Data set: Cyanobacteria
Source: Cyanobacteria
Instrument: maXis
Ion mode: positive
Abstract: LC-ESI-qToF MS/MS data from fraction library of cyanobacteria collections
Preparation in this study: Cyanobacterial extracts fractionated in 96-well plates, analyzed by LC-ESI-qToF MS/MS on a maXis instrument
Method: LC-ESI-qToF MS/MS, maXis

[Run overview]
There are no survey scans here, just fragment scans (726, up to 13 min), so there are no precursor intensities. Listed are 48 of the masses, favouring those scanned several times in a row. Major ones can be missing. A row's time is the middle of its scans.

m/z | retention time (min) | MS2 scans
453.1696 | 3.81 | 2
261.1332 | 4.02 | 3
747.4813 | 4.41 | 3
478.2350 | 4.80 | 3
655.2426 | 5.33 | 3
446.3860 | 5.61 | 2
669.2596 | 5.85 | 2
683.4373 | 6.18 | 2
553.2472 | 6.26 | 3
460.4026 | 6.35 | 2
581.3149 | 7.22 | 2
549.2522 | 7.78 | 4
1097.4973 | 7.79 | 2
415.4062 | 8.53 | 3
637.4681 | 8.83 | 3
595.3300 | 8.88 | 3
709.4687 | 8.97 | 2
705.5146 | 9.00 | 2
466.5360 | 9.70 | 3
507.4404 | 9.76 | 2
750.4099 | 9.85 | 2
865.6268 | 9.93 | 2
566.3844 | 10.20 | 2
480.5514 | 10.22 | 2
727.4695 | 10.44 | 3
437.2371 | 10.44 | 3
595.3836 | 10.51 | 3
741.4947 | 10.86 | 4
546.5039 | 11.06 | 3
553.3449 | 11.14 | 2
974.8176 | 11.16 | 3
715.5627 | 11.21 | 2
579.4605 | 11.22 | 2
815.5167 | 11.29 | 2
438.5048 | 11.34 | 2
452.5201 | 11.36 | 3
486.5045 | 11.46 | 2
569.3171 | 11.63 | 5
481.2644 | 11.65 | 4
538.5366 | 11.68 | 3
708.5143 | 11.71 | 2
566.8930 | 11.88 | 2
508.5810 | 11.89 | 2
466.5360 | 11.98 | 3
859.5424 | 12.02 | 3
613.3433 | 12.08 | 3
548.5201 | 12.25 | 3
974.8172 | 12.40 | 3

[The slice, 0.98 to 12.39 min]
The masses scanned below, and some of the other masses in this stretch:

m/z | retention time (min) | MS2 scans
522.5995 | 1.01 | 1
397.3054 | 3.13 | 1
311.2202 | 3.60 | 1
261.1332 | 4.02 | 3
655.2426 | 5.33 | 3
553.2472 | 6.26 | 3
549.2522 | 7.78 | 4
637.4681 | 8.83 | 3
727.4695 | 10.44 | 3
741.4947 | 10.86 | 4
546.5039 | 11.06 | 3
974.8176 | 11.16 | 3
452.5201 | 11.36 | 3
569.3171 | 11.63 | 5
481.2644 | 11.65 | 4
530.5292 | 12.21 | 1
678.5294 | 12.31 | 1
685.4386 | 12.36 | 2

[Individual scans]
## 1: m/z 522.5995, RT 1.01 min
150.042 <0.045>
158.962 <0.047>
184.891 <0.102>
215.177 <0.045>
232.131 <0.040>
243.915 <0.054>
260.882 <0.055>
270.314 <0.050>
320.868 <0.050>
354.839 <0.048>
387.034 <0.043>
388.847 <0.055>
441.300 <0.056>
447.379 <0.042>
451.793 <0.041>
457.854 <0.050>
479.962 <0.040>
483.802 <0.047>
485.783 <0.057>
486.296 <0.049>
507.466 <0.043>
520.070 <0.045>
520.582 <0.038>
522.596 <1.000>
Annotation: Best ion formula, uncertain: C36H76N+. This scan alone may not settle the call.

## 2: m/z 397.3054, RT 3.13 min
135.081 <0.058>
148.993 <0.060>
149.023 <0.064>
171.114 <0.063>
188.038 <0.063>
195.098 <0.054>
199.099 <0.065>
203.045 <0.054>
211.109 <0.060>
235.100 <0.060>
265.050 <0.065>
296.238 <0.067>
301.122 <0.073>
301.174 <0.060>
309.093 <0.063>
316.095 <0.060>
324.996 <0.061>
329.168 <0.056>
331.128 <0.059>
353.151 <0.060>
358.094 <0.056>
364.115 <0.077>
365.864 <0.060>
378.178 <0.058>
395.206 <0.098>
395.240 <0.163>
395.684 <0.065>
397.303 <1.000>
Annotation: Best ion formula, uncertain: C20H42N2NaO4+. Another ion of the same compound would help confirm this.

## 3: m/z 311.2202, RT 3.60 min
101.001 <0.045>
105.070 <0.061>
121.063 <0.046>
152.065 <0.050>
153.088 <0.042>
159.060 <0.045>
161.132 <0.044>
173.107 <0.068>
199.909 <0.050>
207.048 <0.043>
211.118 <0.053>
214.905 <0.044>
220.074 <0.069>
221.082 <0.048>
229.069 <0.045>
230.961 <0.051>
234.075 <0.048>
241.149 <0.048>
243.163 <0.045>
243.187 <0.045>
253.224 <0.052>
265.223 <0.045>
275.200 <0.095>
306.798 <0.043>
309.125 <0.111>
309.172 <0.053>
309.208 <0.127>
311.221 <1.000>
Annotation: Best ion formula, uncertain: C18H31O4+. This scan alone may not settle the call.

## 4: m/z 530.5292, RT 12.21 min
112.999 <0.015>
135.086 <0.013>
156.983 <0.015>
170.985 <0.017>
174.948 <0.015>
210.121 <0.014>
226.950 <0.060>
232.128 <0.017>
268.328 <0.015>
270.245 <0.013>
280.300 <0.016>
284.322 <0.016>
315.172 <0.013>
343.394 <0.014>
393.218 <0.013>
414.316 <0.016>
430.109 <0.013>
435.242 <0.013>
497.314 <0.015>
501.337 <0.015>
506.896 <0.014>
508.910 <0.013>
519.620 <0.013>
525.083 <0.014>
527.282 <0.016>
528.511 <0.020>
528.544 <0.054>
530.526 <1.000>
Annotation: Best ion formula, uncertain: C34H69NNaO+. Another ion of the same compound would help confirm this.

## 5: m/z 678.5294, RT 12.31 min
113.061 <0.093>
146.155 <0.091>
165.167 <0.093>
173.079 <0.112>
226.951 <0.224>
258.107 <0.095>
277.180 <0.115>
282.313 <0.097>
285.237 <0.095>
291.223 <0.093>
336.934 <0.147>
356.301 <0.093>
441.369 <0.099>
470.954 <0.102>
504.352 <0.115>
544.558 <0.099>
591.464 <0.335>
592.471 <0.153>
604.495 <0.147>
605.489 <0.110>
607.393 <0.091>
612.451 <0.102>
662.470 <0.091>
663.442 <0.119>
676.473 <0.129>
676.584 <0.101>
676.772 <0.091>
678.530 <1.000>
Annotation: Ion formula C38H73NNaO7+; adduct and structure open. Another ion of the same compound would help confirm this.

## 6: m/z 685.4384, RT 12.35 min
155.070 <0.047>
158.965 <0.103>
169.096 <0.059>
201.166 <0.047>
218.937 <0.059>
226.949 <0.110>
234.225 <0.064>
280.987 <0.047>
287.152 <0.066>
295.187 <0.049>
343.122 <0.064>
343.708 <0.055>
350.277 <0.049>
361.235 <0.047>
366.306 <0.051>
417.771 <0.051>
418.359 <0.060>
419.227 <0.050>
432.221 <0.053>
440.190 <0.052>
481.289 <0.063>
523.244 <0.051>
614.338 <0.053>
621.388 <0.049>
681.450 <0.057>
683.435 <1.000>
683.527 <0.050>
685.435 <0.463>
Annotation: Ion formula C42H63NaO4P+; adduct and structure open. Another ion of the same compound would help confirm this.

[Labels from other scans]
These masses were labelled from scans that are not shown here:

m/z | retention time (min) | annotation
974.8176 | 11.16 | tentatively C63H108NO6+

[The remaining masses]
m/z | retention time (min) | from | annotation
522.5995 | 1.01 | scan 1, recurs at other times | tentatively C36H76N+ (perhaps background, or a peak's tail)
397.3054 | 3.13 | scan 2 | tentatively C20H42N2NaO4+
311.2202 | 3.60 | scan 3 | tentatively C18H31O4+
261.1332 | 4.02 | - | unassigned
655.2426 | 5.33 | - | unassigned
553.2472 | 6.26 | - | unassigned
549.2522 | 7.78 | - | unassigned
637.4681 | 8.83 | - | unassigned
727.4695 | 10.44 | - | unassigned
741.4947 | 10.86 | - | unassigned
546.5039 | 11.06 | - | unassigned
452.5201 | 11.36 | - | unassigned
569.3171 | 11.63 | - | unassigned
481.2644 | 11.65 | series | likely an ethoxylated polymer, in a series 44.026 Da apart in neutral mass
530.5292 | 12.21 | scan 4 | tentatively C34H69NNaO+
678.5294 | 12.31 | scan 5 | probably C38H73NNaO7+
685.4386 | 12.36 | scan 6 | probably C42H63NaO4P+